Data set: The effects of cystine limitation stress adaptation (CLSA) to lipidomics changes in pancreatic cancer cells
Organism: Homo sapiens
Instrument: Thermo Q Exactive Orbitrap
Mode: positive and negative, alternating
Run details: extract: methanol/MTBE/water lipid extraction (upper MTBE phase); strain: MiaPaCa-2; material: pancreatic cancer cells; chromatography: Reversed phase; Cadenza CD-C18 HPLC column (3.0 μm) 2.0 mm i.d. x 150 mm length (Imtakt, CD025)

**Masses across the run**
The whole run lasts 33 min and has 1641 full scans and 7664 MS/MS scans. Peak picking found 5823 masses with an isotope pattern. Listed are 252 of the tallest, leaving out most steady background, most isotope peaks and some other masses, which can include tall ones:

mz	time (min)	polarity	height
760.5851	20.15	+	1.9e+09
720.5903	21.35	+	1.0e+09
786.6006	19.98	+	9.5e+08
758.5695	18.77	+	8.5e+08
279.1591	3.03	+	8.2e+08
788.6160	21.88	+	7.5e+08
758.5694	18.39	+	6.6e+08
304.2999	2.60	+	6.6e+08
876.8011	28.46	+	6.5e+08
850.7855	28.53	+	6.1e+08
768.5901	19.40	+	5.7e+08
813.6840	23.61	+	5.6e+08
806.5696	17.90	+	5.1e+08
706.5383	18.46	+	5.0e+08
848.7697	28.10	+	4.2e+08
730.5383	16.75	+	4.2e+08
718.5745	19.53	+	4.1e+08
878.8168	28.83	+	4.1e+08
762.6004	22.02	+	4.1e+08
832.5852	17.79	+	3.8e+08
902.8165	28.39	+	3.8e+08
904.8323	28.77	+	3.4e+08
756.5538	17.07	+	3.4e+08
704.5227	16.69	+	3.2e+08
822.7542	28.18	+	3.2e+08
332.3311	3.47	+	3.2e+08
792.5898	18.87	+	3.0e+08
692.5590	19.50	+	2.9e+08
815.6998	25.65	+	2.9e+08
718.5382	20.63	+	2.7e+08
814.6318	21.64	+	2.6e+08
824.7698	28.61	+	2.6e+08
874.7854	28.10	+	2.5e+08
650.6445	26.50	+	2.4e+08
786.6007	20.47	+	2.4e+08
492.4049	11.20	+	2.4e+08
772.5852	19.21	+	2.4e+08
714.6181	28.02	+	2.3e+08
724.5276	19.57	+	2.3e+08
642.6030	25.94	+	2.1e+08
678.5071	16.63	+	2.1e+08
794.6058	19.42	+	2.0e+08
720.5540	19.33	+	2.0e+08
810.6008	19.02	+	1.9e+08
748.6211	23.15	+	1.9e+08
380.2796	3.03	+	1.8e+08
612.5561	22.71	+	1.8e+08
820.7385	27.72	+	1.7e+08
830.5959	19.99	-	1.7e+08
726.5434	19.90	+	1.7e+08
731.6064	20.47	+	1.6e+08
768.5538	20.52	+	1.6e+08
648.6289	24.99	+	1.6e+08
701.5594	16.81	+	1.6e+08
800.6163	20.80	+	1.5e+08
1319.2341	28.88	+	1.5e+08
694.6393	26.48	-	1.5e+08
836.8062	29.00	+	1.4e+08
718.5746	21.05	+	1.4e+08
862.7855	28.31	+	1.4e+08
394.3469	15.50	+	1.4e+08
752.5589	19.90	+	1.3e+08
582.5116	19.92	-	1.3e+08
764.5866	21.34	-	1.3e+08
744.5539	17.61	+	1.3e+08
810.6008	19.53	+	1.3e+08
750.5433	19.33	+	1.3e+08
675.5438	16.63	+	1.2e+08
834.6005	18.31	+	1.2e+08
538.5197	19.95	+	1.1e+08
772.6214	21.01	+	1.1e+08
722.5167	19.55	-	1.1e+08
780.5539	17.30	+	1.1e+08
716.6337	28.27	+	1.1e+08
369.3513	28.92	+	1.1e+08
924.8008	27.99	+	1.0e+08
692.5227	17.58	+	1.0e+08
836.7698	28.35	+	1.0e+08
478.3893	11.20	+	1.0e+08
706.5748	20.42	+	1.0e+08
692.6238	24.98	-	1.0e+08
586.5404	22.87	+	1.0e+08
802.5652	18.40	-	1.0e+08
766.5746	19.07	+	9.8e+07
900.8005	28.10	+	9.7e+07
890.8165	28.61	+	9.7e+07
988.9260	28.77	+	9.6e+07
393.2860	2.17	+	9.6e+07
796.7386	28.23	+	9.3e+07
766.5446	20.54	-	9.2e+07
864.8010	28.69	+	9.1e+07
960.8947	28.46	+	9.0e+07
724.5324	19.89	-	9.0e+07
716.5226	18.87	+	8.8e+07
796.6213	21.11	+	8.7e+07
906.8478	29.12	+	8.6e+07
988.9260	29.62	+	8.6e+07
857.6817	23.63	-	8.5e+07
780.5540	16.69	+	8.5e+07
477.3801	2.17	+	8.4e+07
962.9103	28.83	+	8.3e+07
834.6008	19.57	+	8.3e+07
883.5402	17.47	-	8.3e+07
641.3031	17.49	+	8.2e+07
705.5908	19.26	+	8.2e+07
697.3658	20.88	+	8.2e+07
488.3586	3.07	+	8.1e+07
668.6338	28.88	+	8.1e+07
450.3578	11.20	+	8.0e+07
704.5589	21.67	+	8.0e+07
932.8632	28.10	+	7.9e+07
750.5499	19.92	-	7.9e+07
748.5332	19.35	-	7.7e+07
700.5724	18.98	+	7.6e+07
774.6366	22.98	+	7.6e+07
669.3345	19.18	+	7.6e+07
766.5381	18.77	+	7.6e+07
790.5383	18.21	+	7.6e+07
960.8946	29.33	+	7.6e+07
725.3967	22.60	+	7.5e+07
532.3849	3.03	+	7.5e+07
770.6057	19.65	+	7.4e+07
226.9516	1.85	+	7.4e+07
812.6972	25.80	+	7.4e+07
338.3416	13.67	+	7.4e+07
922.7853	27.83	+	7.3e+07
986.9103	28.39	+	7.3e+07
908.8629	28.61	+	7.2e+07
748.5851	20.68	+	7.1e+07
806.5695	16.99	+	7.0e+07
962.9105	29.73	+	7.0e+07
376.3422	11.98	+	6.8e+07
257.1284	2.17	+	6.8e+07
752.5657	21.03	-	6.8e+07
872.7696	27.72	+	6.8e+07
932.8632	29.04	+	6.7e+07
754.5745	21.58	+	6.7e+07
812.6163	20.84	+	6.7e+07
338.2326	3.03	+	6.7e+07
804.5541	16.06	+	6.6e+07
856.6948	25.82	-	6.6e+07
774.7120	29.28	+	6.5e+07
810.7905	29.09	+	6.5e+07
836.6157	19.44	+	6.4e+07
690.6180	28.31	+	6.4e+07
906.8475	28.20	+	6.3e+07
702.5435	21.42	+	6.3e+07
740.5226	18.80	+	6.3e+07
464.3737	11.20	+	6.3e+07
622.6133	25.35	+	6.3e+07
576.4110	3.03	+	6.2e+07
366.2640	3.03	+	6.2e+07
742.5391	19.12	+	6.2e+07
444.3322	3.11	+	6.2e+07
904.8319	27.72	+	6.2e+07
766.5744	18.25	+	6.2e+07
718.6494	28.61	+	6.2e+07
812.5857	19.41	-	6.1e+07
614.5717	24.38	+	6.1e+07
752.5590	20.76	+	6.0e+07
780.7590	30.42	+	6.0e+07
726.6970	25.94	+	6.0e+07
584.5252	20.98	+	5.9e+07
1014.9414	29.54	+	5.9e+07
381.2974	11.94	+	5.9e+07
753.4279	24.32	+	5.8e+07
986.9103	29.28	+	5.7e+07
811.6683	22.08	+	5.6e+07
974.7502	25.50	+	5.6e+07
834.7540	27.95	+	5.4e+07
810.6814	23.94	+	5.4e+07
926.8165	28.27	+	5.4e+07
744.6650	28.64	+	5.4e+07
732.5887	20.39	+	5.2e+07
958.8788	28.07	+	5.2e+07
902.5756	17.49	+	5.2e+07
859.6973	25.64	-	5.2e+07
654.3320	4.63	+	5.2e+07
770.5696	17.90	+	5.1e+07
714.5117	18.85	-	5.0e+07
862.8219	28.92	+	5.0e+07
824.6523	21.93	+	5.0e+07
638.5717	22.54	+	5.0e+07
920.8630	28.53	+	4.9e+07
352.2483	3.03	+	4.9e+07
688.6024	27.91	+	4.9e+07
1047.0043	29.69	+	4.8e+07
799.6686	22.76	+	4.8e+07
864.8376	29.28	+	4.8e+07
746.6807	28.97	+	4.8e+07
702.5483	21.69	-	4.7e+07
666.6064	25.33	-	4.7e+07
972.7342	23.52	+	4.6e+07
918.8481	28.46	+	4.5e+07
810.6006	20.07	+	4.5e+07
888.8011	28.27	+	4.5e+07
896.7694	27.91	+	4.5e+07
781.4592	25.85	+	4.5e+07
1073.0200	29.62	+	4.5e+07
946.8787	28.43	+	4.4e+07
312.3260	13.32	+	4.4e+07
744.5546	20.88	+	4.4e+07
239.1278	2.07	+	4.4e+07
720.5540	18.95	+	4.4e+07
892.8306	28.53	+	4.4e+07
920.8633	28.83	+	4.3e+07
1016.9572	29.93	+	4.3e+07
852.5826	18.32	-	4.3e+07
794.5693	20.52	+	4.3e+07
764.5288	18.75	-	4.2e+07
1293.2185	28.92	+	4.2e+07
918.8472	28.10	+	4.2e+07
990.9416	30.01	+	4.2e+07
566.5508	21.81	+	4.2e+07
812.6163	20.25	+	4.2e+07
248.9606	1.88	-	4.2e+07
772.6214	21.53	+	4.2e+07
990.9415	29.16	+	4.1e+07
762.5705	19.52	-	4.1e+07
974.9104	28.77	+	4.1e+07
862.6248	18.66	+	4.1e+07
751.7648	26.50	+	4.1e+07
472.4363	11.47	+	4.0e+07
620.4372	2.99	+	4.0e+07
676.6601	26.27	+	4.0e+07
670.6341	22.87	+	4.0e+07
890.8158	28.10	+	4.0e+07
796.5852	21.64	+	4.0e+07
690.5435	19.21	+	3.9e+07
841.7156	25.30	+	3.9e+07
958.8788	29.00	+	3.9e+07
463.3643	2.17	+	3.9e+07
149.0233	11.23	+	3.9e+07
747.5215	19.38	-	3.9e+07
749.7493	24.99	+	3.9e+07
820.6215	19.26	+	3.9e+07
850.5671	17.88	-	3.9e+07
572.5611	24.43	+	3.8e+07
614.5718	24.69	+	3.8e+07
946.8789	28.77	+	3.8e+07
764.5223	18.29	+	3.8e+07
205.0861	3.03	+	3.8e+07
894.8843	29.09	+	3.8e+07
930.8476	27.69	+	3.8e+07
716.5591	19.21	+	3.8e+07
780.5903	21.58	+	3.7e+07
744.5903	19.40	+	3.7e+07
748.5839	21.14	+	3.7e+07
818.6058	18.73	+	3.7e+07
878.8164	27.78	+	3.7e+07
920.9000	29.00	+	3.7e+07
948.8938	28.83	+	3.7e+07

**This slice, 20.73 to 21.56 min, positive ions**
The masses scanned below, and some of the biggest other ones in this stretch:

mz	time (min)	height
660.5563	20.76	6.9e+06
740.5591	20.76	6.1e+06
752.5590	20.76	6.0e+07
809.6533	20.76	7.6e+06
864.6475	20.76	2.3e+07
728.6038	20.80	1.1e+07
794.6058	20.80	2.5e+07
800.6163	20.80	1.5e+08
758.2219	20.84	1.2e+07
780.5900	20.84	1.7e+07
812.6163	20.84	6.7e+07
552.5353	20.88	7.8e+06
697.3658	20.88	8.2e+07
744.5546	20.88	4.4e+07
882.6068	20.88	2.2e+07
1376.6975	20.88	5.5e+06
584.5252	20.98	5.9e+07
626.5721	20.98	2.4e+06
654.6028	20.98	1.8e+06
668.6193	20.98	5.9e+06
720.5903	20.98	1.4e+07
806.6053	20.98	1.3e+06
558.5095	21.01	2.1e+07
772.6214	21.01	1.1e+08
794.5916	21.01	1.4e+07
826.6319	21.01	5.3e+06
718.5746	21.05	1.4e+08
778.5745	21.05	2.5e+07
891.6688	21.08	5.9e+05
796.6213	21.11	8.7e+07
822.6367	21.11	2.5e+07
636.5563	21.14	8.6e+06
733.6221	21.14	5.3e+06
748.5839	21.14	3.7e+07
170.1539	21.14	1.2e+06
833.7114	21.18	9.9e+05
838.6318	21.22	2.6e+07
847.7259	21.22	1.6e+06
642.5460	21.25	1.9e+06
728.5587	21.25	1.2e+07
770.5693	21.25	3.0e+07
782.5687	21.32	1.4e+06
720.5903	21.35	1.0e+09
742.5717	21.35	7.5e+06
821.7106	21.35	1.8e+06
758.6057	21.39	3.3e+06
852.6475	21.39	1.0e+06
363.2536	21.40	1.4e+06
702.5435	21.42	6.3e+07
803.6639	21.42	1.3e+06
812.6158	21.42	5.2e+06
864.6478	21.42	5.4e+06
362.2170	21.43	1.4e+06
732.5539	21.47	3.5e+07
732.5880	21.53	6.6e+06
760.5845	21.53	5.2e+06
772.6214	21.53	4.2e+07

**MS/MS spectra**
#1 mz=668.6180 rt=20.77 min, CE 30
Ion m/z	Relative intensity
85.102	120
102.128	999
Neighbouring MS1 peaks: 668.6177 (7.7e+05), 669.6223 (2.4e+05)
Tentative composition C41H82NO5+.
Annotated peaks: m/z 85.102 C6H13+

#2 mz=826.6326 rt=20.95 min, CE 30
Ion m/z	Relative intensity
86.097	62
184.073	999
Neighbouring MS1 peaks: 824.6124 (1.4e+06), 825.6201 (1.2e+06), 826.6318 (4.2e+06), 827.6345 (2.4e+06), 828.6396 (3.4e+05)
Tentative composition C47H89NO8P+. Class: Glycerophospholipids.
Annotated peaks: m/z 184.073 C5H15NO4P+; m/z 86.097 C5H12N+

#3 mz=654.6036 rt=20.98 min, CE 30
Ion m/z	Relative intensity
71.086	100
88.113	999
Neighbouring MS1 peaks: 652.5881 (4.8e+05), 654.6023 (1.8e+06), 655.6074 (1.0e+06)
Tentative composition C40H80NO5+.
Annotated peaks: m/z 88.113 C5H14N+; m/z 71.086 C5H11+

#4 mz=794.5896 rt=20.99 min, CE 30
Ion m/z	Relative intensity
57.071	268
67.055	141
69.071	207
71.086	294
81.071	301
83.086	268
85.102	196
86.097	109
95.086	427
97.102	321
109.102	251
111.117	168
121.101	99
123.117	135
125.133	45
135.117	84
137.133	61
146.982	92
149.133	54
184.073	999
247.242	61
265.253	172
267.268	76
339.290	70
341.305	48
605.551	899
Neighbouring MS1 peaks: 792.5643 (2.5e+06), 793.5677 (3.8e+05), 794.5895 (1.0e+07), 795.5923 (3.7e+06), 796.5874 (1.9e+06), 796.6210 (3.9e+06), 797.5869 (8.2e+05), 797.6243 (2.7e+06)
Fragments with one fitting formula: 149.133 C11H17+, 137.133 C10H17+, 135.117 C10H15+, 123.117 C9H15+, 121.101 C9H13+, 111.117 C8H15+, 109.102 C8H13+, 97.102 C7H13+, 95.086 C7H11+, 86.097 C5H12N+, 85.102 C6H13+, 83.086 C6H11+, 81.071 C6H9+, 71.086 C5H11+, 69.071 C5H9+, 67.055 C5H7+. No confident formula. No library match.

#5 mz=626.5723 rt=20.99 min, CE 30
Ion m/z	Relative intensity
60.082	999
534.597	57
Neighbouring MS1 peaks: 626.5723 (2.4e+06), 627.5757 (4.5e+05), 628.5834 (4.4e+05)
Tentative composition C38H76NO5+.
Annotated peaks: m/z 60.082 C3H10N+

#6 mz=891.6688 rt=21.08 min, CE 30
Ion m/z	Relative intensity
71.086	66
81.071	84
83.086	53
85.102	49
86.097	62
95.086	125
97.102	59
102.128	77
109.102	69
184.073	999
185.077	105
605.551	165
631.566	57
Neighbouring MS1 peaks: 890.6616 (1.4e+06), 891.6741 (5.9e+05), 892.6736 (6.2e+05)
Probably PC 44:6, C52H92NO8P, as [M+H]+. The selected precursor is its M+1 isotope peak.

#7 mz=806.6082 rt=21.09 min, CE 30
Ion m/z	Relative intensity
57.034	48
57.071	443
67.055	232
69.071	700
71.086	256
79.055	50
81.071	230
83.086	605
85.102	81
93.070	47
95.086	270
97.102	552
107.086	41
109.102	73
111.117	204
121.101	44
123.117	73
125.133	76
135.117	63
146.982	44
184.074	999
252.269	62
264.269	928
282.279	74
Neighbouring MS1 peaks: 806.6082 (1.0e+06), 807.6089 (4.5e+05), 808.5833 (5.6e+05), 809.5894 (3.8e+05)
Tentative composition C45H86NNaO7P+. Another ion of the same compound would help confirm this.
Annotated peaks: m/z 282.279 C18H36NO+; m/z 264.269 C18H34N+; m/z 252.269 C17H34N+; m/z 146.982 C2H5NaO4P+; m/z 135.117 C10H15+; m/z 125.133 C9H17+; m/z 123.117 C9H15+; m/z 121.101 C9H13+; m/z 111.117 C8H15+; m/z 109.102 C8H13+; m/z 107.086 C8H11+; m/z 97.102 C7H13+; m/z 95.086 C7H11+; m/z 93.070 C7H9+; m/z 85.102 C6H13+; m/z 83.086 C6H11+; m/z 81.071 C6H9+; m/z 79.055 C6H7+; m/z 71.086 C5H11+; m/z 69.071 C5H9+; m/z 67.055 C5H7+; m/z 57.071 C4H9+; m/z 57.034 C3H5O+

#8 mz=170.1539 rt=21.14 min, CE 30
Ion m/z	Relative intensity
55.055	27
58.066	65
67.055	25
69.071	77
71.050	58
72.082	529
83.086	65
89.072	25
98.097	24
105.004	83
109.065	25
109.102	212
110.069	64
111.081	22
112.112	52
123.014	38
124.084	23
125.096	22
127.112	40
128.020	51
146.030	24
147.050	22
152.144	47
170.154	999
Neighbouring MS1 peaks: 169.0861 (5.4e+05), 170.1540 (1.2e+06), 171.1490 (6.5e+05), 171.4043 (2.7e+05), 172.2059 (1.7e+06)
Ion C10H20NO+, likely [M+H]+ of C10H19NO; structure open.
Annotated peaks: m/z 170.154 C10H20NO+ precursor; m/z 152.144 C10H18N+ (loss of H2O); m/z 127.112 C8H15O+ (loss of C2H5N); m/z 125.096 C8H13O+ (loss of C2H7N); m/z 112.112 C7H14N+ (loss of C3H6O); m/z 111.081 C7H11O+ (loss of C3H9N); m/z 109.102 C8H13+ (loss of C2H7NO); m/z 98.097 C6H12N+ (loss of C4H8O); m/z 83.086 C6H11+ (loss of C4H9NO); m/z 72.082 C4H10N+ (loss of C6H10O); m/z 71.050 C4H7O+ (loss of C6H13N); m/z 69.071 C5H9+; m/z 67.055 C5H7+; m/z 58.066 C3H8N+; m/z 55.055 C4H7+

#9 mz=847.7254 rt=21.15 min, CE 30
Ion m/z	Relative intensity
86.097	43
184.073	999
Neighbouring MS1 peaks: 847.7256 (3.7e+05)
Tentative composition C48H100N2O7P+.
Annotated peaks: m/z 184.073 C5H15NO4P+; m/z 86.097 C5H12N+

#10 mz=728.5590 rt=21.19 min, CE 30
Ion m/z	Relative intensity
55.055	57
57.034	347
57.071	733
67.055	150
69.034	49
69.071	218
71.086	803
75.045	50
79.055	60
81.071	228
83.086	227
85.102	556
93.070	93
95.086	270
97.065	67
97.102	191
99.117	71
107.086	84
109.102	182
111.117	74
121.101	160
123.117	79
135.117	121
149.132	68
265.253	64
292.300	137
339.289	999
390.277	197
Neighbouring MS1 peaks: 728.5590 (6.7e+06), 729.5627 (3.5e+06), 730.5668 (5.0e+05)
Probably PE O-36:3, C41H78NO7P, as [M+H]+.
Annotated peaks: m/z 390.277 C20H41NO4P+; m/z 339.289 C21H39O3+; m/z 292.300 C20H38N+; m/z 265.253 C18H33O+; m/z 149.132 C11H17+; m/z 135.117 C10H15+; m/z 123.117 C9H15+; m/z 121.101 C9H13+; m/z 111.117 C8H15+; m/z 109.102 C8H13+; m/z 107.086 C8H11+; m/z 99.117 C7H15+; m/z 97.102 C7H13+; m/z 97.065 C6H9O+; m/z 95.086 C7H11+; m/z 93.070 C7H9+; m/z 85.102 C6H13+; m/z 83.086 C6H11+; m/z 81.071 C6H9+; m/z 79.055 C6H7+; m/z 75.045 C3H7O2+; m/z 71.086 C5H11+; m/z 69.071 C5H9+; m/z 69.034 C4H5O+; m/z 67.055 C5H7+; m/z 57.071 C4H9+; m/z 57.034 C3H5O+; m/z 55.055 C4H7+

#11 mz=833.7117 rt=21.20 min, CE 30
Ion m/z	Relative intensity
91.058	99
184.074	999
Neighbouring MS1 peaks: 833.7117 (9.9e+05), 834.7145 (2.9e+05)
Tentative composition C47H98N2O7P+. This scan alone may not settle the call.
Annotated peaks: m/z 184.074 C5H15NO4P+

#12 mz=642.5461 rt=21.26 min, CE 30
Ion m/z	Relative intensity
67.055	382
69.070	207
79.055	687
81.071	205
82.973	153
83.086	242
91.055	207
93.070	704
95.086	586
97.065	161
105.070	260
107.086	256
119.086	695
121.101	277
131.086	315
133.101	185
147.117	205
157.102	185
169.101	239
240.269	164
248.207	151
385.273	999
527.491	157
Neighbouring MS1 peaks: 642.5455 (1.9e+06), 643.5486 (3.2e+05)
Tentative composition C41H72NO4+.
Annotated peaks: m/z 385.273 C25H37O3+; m/z 240.269 C16H34N+; m/z 169.101 C13H13+; m/z 157.102 C12H13+; m/z 147.117 C11H15+; m/z 133.101 C10H13+; m/z 131.086 C10H11+; m/z 121.101 C9H13+; m/z 119.086 C9H11+; m/z 107.086 C8H11+; m/z 105.070 C8H9+; m/z 97.065 C6H9O+; m/z 95.086 C7H11+; m/z 93.070 C7H9+; m/z 91.055 C7H7+; m/z 83.086 C6H11+; m/z 81.071 C6H9+; m/z 79.055 C6H7+; m/z 69.070 C5H9+; m/z 67.055 C5H7+

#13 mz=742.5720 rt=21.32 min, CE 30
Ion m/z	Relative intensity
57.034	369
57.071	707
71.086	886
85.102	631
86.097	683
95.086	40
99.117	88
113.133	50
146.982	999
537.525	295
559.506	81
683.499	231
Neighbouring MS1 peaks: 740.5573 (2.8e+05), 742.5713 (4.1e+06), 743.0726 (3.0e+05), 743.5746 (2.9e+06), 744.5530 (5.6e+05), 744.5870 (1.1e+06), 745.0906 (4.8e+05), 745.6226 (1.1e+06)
Ion C40H82NNaO7P+, likely [M+Na]+ of C40H82NO7P; structure open. Class: Glycerophospholipids.
Annotated peaks: m/z 683.499 C37H73NaO7P+ (loss of C3H9N); m/z 537.525 C35H69O3+; m/z 146.982 C2H5NaO4P+; m/z 113.133 C8H17+; m/z 99.117 C7H15+; m/z 95.086 C7H11+; m/z 86.097 C5H12N+; m/z 85.102 C6H13+; m/z 71.086 C5H11+; m/z 57.071 C4H9+; m/z 57.034 C3H5O+

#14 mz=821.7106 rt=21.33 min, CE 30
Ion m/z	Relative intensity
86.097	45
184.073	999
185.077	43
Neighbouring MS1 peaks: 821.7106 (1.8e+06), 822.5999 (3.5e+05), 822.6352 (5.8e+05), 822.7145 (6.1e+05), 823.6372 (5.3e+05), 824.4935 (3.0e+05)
Tentative composition C46H98N2O7P+.
Annotated peaks: m/z 184.073 C5H15NO4P+; m/z 86.097 C5H12N+

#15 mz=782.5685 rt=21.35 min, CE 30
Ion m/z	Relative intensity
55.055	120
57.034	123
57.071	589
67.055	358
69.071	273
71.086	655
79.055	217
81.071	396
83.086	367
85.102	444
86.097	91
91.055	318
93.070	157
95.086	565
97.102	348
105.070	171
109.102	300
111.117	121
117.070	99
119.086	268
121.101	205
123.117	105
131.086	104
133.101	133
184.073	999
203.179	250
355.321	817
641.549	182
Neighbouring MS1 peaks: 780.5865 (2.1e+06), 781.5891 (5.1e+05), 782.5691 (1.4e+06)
Tentative composition C44H81NO8P+. Class: Glycerophospholipids.
Annotated peaks: m/z 641.549 C42H73O4+; m/z 355.321 C22H43O3+; m/z 203.179 C15H23+; m/z 184.073 C5H15NO4P+; m/z 133.101 C10H13+; m/z 131.086 C10H11+; m/z 123.117 C9H15+; m/z 121.101 C9H13+; m/z 119.086 C9H11+; m/z 117.070 C9H9+; m/z 111.117 C8H15+; m/z 109.102 C8H13+; m/z 105.070 C8H9+; m/z 97.102 C7H13+; m/z 95.086 C7H11+; m/z 93.070 C7H9+; m/z 91.055 C7H7+; m/z 86.097 C5H12N+; m/z 85.102 C6H13+; m/z 83.086 C6H11+; m/z 81.071 C6H9+; m/z 79.055 C6H7+; m/z 71.086 C5H11+; m/z 69.071 C5H9+; m/z 67.055 C5H7+; m/z 57.071 C4H9+; m/z 57.034 C3H5O+; m/z 55.055 C4H7+

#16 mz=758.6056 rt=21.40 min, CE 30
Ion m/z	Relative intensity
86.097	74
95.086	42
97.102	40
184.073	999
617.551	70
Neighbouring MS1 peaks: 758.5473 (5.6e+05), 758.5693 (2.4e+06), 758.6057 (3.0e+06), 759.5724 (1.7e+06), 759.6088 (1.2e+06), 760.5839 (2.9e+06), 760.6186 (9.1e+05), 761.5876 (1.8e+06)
Tentative composition C43H85NO7P+.
Annotated peaks: m/z 617.551 C40H73O4+; m/z 184.073 C5H15NO4P+; m/z 97.102 C7H13+; m/z 95.086 C7H11+; m/z 86.097 C5H12N+

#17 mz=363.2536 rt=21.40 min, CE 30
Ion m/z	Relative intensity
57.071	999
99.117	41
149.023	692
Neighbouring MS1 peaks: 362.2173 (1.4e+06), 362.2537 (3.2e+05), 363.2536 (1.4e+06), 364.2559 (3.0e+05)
Tentative composition C22H35O4+. This spectrum alone may not be enough to confirm it.
Structure candidates for C22H34O4 [M+H]+, most likely first: Diisoheptyl phthalate, CC(C)CCCCOC(=O)c1ccccc1C(=O)OCCCCC(C)C: 0.18; Diheptyl phthalate, CCCCCCCOC(=O)c1ccccc1C(=O)OCCCCCCC: 0.10; other: 0.72
Annotated peaks: m/z 149.023 C8H5O3+; m/z 99.117 C7H15+; m/z 57.071 C4H9+

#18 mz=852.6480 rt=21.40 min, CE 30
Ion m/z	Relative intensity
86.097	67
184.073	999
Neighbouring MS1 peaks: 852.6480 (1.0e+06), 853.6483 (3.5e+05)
Tentative composition C49H91NO8P+.
Annotated peaks: m/z 184.073 C5H15NO4P+; m/z 86.097 C5H12N+

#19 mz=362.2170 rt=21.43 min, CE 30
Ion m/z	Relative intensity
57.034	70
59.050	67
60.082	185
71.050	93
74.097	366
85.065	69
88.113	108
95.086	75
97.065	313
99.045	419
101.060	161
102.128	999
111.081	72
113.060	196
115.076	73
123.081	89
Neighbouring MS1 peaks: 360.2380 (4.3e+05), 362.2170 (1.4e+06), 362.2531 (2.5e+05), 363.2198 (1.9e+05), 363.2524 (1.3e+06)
Tentative composition C17H32NO7+.
Annotated peaks: m/z 123.081 C8H11O+; m/z 115.076 C6H11O2+; m/z 113.060 C6H9O2+; m/z 111.081 C7H11O+; m/z 101.060 C5H9O2+; m/z 99.045 C5H7O2+; m/z 97.065 C6H9O+; m/z 95.086 C7H11+; m/z 85.065 C5H9O+; m/z 71.050 C4H7O+; m/z 59.050 C3H7O+; m/z 57.034 C3H5O+

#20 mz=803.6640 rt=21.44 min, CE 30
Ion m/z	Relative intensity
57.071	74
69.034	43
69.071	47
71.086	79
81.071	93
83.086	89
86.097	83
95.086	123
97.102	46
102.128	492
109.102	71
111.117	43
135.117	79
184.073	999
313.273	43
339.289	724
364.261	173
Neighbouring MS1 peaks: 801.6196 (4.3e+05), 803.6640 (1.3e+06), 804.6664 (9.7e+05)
Tentative composition C45H92N2O7P+.
Annotated peaks: m/z 364.261 C18H39NO4P+; m/z 339.289 C21H39O3+; m/z 313.273 C19H37O3+; m/z 184.073 C5H15NO4P+; m/z 135.117 C10H15+; m/z 111.117 C8H15+; m/z 109.102 C8H13+; m/z 102.128 C6H16N+; m/z 97.102 C7H13+; m/z 95.086 C7H11+; m/z 86.097 C5H12N+; m/z 83.086 C6H11+; m/z 81.071 C6H9+; m/z 71.086 C5H11+; m/z 69.071 C5H9+; m/z 69.034 C4H5O+; m/z 57.071 C4H9+

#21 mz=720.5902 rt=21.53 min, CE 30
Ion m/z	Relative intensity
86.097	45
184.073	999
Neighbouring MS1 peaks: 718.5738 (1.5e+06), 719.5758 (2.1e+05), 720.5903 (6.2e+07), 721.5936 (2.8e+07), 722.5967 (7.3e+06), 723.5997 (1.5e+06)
This mass peaks at the same time as that of scan 13, and together they fit one molecule, C40H82NO7P, as [M+Na]+ there and [M+H]+ here. Lipid: PC O-32:0 (C40H82NO7P, [M+H]+).
Annotated peaks: m/z 184.073 C5H15NO4P+; m/z 86.097 C5H12N+

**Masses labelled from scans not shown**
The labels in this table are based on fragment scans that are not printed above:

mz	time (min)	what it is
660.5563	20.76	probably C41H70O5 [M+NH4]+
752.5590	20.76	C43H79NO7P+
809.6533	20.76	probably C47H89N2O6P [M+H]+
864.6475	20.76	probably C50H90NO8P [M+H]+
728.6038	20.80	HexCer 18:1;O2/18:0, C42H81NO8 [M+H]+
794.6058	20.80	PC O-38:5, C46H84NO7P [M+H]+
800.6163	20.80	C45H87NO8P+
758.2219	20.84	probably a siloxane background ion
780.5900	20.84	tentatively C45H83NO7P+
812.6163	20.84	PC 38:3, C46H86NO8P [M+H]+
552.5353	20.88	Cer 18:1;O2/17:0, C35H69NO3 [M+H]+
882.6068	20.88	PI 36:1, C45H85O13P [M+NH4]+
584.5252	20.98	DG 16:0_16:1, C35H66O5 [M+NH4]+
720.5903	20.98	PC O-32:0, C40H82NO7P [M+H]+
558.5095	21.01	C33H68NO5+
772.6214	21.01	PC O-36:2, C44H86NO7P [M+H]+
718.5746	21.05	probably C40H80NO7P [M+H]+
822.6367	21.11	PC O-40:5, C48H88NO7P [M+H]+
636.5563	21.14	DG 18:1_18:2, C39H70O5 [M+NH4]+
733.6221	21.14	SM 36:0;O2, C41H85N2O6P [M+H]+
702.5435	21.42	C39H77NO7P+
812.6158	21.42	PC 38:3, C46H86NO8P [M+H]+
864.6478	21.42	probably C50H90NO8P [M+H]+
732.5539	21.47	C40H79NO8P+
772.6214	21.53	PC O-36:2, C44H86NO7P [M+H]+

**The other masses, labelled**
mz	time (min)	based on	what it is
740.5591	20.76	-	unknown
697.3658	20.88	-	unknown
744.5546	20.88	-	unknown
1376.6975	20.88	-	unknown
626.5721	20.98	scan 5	tentatively C38H76NO5+
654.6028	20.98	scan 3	tentatively C40H80NO5+
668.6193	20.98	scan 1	tentatively C41H82NO5+
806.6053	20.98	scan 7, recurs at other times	tentatively C45H86NNaO7P+ (perhaps background, or a peak's tail)
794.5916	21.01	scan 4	unknown
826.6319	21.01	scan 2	tentatively C47H89NO8P+
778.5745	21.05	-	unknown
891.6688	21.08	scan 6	perhaps an isotope peak of C52H93NO8P+
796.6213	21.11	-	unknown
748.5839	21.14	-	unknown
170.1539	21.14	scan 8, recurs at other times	probably C10H19NO [M+H]+ (perhaps background, or a peak's tail)
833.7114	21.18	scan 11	tentatively C47H98N2O7P+
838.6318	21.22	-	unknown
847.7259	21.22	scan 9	tentatively C48H100N2O7P+
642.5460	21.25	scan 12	tentatively C41H72NO4+
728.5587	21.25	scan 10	likely PE O-36:3, C41H78NO7P [M+H]+
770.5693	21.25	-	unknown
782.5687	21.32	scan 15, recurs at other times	tentatively C44H81NO8P+ (perhaps background, or a peak's tail)
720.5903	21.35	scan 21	PC O-32:0, C40H82NO7P [M+H]+
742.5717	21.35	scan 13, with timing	probably [M+Na]+ of the molecule that gives 720.5903 (PC O-32:0)
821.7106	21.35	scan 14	tentatively C46H98N2O7P+
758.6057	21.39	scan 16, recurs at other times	tentatively C43H85NO7P+ (perhaps background, or a peak's tail)
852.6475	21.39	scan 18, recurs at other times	tentatively C49H91NO8P+ (perhaps background, or a peak's tail)
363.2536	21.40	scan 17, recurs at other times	tentatively C22H35O4+ (perhaps background, or a peak's tail)
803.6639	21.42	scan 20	tentatively C45H92N2O7P+
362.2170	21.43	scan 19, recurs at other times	tentatively C17H32NO7+ (perhaps background, or a peak's tail)
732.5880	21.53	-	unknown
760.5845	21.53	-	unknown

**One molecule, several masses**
- At 21.35 min, 2 masses probably come from one molecule, PC O-32:0 (C40H82NO7P): 720.5903 [M+H]+ and 742.5717 [M+Na]+.